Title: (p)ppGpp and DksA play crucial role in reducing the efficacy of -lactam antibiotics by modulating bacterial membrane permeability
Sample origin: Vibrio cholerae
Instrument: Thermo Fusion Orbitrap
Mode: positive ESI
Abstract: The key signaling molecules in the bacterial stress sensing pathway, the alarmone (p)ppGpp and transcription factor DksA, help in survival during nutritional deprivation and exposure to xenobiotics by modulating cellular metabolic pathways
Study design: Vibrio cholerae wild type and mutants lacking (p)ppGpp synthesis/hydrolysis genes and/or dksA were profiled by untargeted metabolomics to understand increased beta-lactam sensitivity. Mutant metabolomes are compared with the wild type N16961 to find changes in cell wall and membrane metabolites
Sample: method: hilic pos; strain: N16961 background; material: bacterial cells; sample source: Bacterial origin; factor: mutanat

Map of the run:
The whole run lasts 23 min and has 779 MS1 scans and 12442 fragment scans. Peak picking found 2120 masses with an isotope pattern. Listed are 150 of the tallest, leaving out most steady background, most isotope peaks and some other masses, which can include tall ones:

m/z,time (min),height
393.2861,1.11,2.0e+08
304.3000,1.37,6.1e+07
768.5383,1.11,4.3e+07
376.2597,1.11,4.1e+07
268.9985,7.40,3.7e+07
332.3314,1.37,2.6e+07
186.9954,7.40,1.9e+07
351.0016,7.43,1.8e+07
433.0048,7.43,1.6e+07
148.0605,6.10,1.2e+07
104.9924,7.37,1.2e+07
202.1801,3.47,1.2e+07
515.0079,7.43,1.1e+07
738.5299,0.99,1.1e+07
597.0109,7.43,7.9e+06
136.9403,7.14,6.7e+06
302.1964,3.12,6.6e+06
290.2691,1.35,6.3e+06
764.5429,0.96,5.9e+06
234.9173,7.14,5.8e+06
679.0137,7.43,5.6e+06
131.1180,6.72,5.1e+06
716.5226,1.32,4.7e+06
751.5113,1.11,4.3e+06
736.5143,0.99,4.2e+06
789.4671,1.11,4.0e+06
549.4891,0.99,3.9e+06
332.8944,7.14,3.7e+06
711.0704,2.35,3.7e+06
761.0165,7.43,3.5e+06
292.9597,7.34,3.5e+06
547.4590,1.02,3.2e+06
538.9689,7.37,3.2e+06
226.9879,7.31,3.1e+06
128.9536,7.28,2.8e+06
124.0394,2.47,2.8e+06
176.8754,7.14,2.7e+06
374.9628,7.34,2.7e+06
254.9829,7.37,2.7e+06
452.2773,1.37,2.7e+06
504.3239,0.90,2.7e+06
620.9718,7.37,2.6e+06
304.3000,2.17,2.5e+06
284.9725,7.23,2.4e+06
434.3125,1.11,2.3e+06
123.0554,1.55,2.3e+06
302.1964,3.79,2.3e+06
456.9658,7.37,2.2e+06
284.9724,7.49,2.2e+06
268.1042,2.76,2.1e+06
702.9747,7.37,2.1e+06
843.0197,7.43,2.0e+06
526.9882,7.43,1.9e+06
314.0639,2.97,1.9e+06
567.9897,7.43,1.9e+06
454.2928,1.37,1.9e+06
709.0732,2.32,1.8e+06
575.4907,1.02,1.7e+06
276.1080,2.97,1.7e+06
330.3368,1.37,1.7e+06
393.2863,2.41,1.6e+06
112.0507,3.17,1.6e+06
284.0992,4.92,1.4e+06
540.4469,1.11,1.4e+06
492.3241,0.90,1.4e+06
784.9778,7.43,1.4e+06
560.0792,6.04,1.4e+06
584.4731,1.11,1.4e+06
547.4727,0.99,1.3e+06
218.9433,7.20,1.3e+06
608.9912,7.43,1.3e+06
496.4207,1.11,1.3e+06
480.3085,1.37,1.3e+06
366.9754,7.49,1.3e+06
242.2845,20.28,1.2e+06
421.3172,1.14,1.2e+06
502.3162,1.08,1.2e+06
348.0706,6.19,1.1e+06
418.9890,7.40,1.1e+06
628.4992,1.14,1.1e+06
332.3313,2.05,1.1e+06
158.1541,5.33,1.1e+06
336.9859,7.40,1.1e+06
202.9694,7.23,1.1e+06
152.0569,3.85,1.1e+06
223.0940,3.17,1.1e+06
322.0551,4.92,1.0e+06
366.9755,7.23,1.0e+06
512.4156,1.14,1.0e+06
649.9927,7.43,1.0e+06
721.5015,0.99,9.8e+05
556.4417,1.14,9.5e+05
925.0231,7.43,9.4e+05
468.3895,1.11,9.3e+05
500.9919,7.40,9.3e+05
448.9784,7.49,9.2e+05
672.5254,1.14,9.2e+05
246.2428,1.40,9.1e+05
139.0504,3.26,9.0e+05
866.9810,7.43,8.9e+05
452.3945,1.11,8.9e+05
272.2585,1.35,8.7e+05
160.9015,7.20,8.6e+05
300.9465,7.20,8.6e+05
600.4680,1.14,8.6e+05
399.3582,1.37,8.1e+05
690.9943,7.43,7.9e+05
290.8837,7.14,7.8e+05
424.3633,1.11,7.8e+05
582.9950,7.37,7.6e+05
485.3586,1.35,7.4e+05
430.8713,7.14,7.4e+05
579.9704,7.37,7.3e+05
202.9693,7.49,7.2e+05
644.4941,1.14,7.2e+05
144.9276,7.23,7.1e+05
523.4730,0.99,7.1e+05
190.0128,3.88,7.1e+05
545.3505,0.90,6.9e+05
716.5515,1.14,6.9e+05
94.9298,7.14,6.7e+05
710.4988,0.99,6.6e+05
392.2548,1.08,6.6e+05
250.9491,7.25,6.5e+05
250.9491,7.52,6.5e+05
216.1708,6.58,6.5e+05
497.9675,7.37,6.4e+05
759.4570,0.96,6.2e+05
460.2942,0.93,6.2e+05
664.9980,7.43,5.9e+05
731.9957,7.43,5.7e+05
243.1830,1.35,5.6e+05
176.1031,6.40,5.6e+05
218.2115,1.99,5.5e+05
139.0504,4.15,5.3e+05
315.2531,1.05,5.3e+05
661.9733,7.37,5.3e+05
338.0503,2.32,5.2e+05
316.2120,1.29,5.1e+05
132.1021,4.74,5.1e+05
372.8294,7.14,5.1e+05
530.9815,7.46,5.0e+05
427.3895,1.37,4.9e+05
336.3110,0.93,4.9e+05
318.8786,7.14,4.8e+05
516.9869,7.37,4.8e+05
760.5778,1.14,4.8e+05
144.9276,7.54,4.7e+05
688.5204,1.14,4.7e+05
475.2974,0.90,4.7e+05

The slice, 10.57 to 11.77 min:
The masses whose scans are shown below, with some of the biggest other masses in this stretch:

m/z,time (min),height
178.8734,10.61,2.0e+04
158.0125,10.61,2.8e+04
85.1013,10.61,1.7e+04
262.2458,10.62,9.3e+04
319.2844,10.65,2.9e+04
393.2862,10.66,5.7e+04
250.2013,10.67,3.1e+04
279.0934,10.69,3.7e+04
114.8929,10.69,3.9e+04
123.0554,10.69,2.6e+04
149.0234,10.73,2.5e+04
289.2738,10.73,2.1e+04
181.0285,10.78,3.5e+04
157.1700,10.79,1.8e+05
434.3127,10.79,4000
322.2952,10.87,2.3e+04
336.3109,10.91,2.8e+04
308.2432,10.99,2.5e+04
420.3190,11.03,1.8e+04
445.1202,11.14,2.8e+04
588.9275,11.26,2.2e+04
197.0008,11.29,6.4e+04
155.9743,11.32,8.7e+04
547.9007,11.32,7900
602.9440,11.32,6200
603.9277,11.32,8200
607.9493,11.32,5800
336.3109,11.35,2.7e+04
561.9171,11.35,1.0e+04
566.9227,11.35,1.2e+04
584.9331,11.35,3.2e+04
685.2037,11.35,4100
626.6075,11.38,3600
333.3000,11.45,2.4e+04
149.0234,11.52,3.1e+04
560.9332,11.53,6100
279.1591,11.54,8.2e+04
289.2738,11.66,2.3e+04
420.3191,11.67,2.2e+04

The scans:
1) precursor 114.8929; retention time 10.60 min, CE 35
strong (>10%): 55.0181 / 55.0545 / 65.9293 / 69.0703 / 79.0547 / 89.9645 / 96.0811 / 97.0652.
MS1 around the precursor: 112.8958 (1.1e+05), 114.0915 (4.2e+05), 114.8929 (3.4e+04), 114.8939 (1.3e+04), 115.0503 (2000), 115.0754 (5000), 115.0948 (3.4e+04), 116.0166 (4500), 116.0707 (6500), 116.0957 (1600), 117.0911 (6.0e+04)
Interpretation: No formula scored well. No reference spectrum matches. The spectrum may be mixed.

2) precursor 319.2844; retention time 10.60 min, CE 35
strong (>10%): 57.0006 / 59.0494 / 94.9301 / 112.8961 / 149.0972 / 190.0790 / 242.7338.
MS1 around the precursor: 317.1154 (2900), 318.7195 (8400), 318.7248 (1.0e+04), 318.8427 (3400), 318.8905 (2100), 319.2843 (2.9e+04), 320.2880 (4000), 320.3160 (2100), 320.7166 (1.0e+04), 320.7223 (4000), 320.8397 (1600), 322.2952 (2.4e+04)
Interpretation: Tentative composition C18H39O4+. This ion alone may not settle the call. Much of the strong signal is not assigned to this ion.

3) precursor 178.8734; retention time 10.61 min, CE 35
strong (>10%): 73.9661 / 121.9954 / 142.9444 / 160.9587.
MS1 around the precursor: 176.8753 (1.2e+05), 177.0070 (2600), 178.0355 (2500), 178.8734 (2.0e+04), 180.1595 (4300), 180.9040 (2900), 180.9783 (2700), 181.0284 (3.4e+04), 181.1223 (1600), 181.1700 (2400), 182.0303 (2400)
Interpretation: Likely inorganic or metal-containing ion. Estimated probability 0.65.

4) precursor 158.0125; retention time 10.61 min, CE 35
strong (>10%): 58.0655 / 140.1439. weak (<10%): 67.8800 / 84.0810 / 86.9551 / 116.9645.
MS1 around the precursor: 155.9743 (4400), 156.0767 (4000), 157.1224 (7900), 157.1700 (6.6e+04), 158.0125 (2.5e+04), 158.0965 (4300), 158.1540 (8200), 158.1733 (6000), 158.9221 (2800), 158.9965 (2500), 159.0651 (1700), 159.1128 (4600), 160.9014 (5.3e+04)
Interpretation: No formula scored well. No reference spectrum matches.

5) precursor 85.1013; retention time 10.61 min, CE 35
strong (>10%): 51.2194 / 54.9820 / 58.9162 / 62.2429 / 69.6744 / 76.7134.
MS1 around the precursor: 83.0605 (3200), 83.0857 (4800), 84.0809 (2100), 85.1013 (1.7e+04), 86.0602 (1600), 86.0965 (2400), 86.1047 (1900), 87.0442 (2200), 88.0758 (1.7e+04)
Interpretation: The ion is C6H13+. Possibly formed in the source. Much of the strong signal is not assigned to this ion.

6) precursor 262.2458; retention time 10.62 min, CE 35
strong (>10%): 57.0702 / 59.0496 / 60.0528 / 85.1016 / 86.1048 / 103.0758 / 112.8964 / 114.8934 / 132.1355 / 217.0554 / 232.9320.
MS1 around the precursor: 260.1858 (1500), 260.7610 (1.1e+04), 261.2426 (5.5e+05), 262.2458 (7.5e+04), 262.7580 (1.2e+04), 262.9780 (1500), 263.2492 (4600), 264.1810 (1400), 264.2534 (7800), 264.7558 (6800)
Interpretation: The ion is C15H33O3+. The selected precursor is its M+1 isotope peak.

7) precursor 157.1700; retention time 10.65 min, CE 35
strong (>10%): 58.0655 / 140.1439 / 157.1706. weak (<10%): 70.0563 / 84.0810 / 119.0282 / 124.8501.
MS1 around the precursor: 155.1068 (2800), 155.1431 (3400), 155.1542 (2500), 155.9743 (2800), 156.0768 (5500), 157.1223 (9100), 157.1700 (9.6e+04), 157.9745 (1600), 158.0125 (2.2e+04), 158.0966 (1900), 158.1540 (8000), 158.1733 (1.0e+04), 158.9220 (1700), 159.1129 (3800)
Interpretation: [M+H]+ of C9H20N2; best candidate, uncertain: 4-Amino-2,2,6,6-tetramethylpyridine, CC1(C)CC(N)CC(C)(C)N1. Estimated probability 0.66. Class: Piperidines.
Assigned peaks:
m/z 58.0655 C3H8N+ (C6H13N lost)
m/z 84.0810 C5H10N+ (C4H11N lost)
m/z 140.1439 C9H18N+ (NH3 lost)
m/z 157.1706 C9H21N2+ precursor
Ranked candidates for C9H20N2 [M+H]+:
4-Amino-2,2,6,6-tetramethylpyridine, CC1(C)CC(N)CC(C)(C)N1, p=0.66
not listed, p=0.34

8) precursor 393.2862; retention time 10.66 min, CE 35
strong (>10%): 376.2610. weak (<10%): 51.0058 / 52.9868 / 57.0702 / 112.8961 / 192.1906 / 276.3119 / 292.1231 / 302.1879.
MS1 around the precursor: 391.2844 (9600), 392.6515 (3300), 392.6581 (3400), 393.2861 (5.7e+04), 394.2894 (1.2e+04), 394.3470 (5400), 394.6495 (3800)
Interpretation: [M+NH4]+ of C21H33N3O3; a weak lead is CC(C)(C)C(=O)Nc1cc(NC(=O)C(C)(C)C)cc(NC(=O)C(C)(C)C)c1 or something close to it. Estimated probability 0.51. Class: Benzene and substituted derivatives.
Assigned peaks:
m/z 57.0702 C4H9+
m/z 376.2610 C21H34N3O3+ (NH3 lost)
Ranked candidates for C21H33N3O3 [M+NH4]+:
CC(C)(C)C(=O)Nc1cc(NC(=O)C(C)(C)C)cc(NC(=O)C(C)(C)C)c1, p=0.42
not listed, p=0.58

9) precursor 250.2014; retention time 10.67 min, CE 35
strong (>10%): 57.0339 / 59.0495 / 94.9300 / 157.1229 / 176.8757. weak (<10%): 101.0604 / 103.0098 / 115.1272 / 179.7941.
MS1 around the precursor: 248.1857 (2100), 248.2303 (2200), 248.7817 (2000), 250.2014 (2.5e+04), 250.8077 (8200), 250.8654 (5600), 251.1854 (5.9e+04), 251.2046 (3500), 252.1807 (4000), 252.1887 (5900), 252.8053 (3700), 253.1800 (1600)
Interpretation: Tentative composition C12H28NO4+. Estimated probability 0.67.
Assigned peaks:
m/z 57.0339 C3H5O+
m/z 59.0495 C3H7O+
m/z 101.0604 C5H9O2+
m/z 157.1229 C9H17O2+
Ranked candidates for C12H24O4 [M+NH4]+:
C=CCOCC(C)OCC(C)OCC(C)O, p=0.31
2-[2-(2-prop-2-enoxypropoxy)propoxy]propan-1-ol, C=CCOC(C)COC(C)COC(C)CO, p=0.05
not listed, p=0.64

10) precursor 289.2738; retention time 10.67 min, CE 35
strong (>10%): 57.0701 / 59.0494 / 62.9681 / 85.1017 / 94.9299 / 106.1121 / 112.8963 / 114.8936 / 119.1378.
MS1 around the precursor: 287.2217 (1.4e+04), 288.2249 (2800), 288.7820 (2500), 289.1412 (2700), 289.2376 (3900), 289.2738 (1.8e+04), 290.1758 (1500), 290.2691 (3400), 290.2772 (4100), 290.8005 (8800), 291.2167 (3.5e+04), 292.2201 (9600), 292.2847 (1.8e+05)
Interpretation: Tentative composition C17H37O3+. A better scan would help confirm this. Much of the strong signal is not assigned to this ion.

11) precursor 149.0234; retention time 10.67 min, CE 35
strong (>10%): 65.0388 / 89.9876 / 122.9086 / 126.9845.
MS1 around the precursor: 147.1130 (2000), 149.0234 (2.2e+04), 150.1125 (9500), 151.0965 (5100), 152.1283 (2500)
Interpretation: Tentative composition C8H5O3+. Much of the strong signal is not assigned to this ion.

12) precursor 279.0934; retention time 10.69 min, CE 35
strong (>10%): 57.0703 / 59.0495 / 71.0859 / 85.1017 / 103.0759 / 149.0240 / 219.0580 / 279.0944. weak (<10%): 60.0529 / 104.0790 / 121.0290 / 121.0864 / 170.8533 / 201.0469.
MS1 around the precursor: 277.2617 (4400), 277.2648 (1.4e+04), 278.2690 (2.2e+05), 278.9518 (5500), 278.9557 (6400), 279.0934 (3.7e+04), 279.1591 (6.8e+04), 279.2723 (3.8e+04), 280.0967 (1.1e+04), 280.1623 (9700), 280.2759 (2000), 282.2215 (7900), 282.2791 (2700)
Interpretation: Tentative composition C18H16OP+. Much of the strong signal is not assigned to this ion. The spectrum may be mixed.

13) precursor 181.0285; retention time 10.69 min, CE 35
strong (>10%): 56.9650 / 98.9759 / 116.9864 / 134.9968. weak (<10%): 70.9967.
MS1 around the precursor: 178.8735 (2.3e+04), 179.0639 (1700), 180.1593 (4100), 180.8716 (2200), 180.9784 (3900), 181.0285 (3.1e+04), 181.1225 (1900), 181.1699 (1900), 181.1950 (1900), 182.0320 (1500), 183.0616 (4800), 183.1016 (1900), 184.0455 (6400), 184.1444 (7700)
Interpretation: Likely inorganic or metal-containing ion. Estimated probability 0.80.

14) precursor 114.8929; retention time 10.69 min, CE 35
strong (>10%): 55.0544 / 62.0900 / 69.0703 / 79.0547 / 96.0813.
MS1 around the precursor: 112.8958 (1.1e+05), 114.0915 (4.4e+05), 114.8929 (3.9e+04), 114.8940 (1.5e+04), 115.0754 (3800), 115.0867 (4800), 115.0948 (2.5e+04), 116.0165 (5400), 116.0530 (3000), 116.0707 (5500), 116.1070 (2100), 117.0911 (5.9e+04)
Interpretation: No formula scored well. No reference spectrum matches. The spectrum may be mixed.

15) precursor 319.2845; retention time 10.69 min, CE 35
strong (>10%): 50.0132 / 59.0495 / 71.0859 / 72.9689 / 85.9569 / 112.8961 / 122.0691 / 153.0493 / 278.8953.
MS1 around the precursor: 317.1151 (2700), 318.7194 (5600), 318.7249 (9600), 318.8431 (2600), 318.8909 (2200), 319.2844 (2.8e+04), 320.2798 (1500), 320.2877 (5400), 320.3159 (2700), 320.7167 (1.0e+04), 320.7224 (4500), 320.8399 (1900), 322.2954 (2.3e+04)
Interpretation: Tentative composition C18H39O4+. This ion alone may not settle the call. Much of the strong signal is not assigned to this ion.

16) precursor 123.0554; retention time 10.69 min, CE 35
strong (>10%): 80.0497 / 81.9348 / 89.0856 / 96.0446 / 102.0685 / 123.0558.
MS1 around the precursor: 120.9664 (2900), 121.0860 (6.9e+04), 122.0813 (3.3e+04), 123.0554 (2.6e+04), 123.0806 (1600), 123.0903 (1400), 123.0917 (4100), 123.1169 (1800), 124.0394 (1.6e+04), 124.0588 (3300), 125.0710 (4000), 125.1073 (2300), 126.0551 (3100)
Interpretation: [M+H]+ of C6H6N2O; a weak lead is Isonicotinamide, NC(=O)c1ccncc1 or something close to it. Estimated probability 0.53.
Assigned peaks:
m/z 80.0497 C5H6N+ (HNCO lost)
m/z 96.0446 C5H6NO+ (HCN lost)
m/z 123.0558 C6H7N2O+ precursor

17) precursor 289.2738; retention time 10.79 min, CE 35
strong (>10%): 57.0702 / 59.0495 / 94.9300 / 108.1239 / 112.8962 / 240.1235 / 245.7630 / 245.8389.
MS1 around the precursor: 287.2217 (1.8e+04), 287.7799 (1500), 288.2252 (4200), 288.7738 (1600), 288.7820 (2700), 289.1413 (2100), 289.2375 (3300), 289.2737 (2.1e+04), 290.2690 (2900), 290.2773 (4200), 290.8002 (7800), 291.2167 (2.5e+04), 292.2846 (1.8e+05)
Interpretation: Tentative composition C17H37O3+. A better scan would help confirm this. Much of the strong signal is not assigned to this ion.

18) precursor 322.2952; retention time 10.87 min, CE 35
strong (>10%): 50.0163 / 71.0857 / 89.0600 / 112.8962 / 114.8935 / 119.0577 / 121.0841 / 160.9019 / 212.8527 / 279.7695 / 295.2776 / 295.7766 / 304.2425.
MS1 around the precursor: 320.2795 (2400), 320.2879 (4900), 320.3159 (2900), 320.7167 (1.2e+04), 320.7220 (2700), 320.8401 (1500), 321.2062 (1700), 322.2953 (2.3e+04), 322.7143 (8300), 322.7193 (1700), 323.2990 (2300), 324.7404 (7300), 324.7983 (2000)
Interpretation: No formula scored well. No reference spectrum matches.

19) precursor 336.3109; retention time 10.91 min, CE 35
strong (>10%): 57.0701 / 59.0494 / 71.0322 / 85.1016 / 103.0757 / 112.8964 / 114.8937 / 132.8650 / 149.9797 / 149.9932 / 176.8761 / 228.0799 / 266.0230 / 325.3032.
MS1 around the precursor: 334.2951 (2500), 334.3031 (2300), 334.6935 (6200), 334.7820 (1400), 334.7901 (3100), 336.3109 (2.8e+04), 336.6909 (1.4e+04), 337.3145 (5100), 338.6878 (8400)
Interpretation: Ion C18H42NO4+, likely [M+NH4]+ of C18H38O4; structure open. Much of the strong signal is not assigned to this ion.

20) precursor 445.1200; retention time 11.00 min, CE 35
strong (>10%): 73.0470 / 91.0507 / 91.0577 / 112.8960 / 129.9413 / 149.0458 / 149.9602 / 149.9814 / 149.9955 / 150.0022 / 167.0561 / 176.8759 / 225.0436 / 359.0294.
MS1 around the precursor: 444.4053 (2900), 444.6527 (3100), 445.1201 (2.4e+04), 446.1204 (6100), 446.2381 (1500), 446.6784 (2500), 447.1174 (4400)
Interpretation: Likely siloxane background ion. Estimated probability 0.95.

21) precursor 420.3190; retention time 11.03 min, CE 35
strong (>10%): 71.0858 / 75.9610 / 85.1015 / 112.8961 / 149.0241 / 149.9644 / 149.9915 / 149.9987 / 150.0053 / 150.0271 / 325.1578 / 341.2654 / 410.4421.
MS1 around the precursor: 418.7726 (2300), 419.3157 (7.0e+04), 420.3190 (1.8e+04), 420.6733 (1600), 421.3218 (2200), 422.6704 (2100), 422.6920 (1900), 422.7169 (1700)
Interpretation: The ion is C26H43O4+. The selected precursor is its M+1 isotope peak.

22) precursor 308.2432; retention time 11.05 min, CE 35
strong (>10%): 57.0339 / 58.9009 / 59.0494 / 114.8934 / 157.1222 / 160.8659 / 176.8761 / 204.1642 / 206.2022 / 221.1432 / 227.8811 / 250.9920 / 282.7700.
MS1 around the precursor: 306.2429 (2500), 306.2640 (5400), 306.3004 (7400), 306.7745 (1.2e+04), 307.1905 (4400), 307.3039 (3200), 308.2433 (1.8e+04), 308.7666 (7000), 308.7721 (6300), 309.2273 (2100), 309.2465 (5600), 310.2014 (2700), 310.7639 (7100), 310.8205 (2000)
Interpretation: Tentative composition C15H34NO5+. This ion alone may not settle the call. Much of the strong signal is not assigned to this ion.

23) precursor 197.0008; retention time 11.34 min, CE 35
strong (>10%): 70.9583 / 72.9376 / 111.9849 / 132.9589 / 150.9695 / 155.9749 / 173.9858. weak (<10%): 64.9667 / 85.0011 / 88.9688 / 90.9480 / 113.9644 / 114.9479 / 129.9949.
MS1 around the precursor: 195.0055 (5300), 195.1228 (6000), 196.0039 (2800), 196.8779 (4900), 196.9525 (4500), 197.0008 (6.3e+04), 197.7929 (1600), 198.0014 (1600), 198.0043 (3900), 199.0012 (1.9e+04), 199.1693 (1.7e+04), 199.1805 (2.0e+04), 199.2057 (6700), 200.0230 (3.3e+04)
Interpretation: Likely inorganic or metal-containing ion. Estimated probability 0.80.

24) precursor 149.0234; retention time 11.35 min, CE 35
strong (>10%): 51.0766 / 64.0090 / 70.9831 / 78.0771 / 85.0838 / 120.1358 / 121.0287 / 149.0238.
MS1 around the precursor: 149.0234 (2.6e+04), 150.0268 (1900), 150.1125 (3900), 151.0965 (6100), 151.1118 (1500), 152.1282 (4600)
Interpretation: Tentative composition C8H5O3+. Much of the strong signal is not assigned to this ion.

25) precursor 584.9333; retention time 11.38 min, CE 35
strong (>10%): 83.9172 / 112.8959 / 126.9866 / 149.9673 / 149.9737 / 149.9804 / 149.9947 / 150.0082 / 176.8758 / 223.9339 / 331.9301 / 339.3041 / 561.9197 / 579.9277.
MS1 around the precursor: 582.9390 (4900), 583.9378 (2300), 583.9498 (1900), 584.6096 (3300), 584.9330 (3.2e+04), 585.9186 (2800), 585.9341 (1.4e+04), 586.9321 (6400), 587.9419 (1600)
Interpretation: Likely inorganic or metal-containing ion. Estimated probability 0.65.

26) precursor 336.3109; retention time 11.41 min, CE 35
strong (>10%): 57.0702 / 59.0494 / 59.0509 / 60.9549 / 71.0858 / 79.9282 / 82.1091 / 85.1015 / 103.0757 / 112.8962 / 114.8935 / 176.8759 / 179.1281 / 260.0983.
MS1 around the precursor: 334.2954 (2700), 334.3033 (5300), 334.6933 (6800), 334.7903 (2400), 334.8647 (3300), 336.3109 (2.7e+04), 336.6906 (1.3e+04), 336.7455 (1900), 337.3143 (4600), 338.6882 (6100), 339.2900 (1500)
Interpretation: Tentative composition C18H42NO4+. Much of the strong signal is not assigned to this ion.

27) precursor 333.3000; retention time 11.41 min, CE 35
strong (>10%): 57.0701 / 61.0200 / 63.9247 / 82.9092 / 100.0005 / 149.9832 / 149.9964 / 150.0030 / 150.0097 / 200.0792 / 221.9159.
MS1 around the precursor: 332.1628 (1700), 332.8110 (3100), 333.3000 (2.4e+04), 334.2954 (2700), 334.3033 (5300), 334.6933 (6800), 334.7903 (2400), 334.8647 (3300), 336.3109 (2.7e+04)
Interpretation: Tentative composition C19H41O4+. A better scan would help confirm this. Much of the strong signal is not assigned to this ion.

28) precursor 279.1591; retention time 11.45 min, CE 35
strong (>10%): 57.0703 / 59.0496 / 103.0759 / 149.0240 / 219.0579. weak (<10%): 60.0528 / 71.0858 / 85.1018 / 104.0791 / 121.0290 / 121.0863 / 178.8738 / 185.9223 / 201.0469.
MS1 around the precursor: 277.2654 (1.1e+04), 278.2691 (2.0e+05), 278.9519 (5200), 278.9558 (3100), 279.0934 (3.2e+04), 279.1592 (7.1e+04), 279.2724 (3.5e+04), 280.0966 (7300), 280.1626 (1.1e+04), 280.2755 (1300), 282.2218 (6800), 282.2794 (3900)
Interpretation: The ion is C16H23O4+. Estimated probability 1.00. Class: Benzene and substituted derivatives.
Assigned peaks:
m/z 57.0703 C4H9+
m/z 59.0496 C3H7O+
m/z 71.0858 C5H11+
m/z 85.1018 C6H13+
m/z 103.0759 C5H11O2+
m/z 121.0863 C5H13O3+
m/z 149.0240 C8H5O3+
Ranked candidates for C16H22O4 [M+H]+:
Diisobutyl phthalate, CC(C)COC(=O)c1ccccc1C(=O)OCC(C)C, p=0.16
Octyl hydrogen phthalate, CCCCCCCCOC(=O)c1ccccc1C(=O)O, p=0.07
Dibutyl phthalate, CCCCOC(=O)c1ccccc1C(=O)OCCCC, p=0.05
not listed, p=0.72

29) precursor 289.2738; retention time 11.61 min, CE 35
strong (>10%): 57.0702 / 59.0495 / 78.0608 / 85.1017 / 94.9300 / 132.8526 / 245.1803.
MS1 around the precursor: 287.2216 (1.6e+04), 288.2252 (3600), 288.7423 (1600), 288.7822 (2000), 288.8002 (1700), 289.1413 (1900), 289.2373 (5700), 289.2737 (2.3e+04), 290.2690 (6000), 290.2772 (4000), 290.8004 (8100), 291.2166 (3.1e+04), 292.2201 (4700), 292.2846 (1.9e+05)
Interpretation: Ion C17H37O3+, likely [M+H]+ of C17H36O3; structure open. Much of the strong signal is not assigned to this ion.

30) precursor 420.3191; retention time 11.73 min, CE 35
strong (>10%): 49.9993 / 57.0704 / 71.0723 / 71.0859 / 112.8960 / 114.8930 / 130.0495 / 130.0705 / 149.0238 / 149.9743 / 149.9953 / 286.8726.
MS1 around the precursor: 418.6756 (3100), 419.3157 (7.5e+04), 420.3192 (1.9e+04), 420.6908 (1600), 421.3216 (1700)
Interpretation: The ion is C26H43O4+. The selected precursor is its M+1 isotope peak.

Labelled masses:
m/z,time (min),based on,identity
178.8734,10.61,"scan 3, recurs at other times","probably an inorganic or metal-containing ion (perhaps background, or a peak's tail)"
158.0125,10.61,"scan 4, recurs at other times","not assigned (perhaps background, or a peak's tail)"
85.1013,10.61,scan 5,probably C6H13+ (the spectrum may be mixed)
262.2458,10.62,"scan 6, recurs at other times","perhaps an isotope peak of C15H33O3+ (perhaps background, or a peak's tail)"
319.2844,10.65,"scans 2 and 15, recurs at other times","tentatively C18H39O4+ (the spectrum may be mixed) (perhaps background, or a peak's tail)"
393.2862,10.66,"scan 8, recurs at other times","tentatively CC(C)(C)C(=O)Nc1cc(NC(=O)C(C)(C)C)cc(NC(=O)C(C)(C)C)c1 or an isomer, C21H33N3O3 [M+NH4]+, usually a lab contaminant (perhaps background, or a peak's tail)"
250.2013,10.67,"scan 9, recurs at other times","tentatively C12H28NO4+ (perhaps background, or a peak's tail)"
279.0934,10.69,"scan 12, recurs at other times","tentatively C18H16OP+ (the spectrum may be mixed) (perhaps background, or a peak's tail)"
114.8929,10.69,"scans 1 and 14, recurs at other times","not assigned (perhaps background, or a peak's tail)"
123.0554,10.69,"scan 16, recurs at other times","tentatively Isonicotinamide or an isomer, C6H6N2O [M+H]+ (perhaps background, or a peak's tail)"
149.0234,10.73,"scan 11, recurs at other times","tentatively C8H5O3+ (the spectrum may be mixed) (perhaps background, or a peak's tail)"
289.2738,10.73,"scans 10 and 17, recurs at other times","tentatively C17H37O3+ (the spectrum may be mixed) (perhaps background, or a peak's tail)"
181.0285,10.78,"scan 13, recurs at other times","probably an inorganic or metal-containing ion (perhaps background, or a peak's tail)"
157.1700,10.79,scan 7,"tentatively 4-Amino-2,2,6,6-tetramethylpyridine, C9H20N2 [M+H]+, usually a lab contaminant"
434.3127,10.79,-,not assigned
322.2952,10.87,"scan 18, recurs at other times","not assigned (perhaps background, or a peak's tail)"
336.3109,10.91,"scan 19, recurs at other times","probably C18H38O4 [M+NH4]+ (the spectrum may be mixed) (perhaps background, or a peak's tail)"
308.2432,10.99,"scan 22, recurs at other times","tentatively C15H34NO5+ (the spectrum may be mixed) (perhaps background, or a peak's tail)"
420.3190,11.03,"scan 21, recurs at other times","perhaps an isotope peak of C26H43O4+ (perhaps background, or a peak's tail)"
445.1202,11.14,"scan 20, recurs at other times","probably a siloxane background ion (perhaps background, or a peak's tail)"
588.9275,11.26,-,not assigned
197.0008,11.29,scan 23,probably an inorganic or metal-containing ion
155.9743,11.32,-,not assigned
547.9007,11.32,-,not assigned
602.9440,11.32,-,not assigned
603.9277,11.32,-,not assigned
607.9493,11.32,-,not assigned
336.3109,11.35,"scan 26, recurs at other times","tentatively C18H42NO4+ (the spectrum may be mixed) (perhaps background, or a peak's tail)"
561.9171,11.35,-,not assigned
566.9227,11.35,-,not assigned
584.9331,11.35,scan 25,probably an inorganic or metal-containing ion
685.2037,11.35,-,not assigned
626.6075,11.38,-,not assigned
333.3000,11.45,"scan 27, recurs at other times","tentatively C19H41O4+ (the spectrum may be mixed) (perhaps background, or a peak's tail)"
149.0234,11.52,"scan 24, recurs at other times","tentatively C8H5O3+ (the spectrum may be mixed) (perhaps background, or a peak's tail)"
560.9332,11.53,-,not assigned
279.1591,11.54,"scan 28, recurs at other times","C16H23O4+ (perhaps background, or a peak's tail)"
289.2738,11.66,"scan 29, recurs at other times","probably C17H36O3 [M+H]+ (the spectrum may be mixed) (perhaps background, or a peak's tail)"
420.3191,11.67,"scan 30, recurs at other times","perhaps an isotope peak of C26H43O4+ (perhaps background, or a peak's tail)"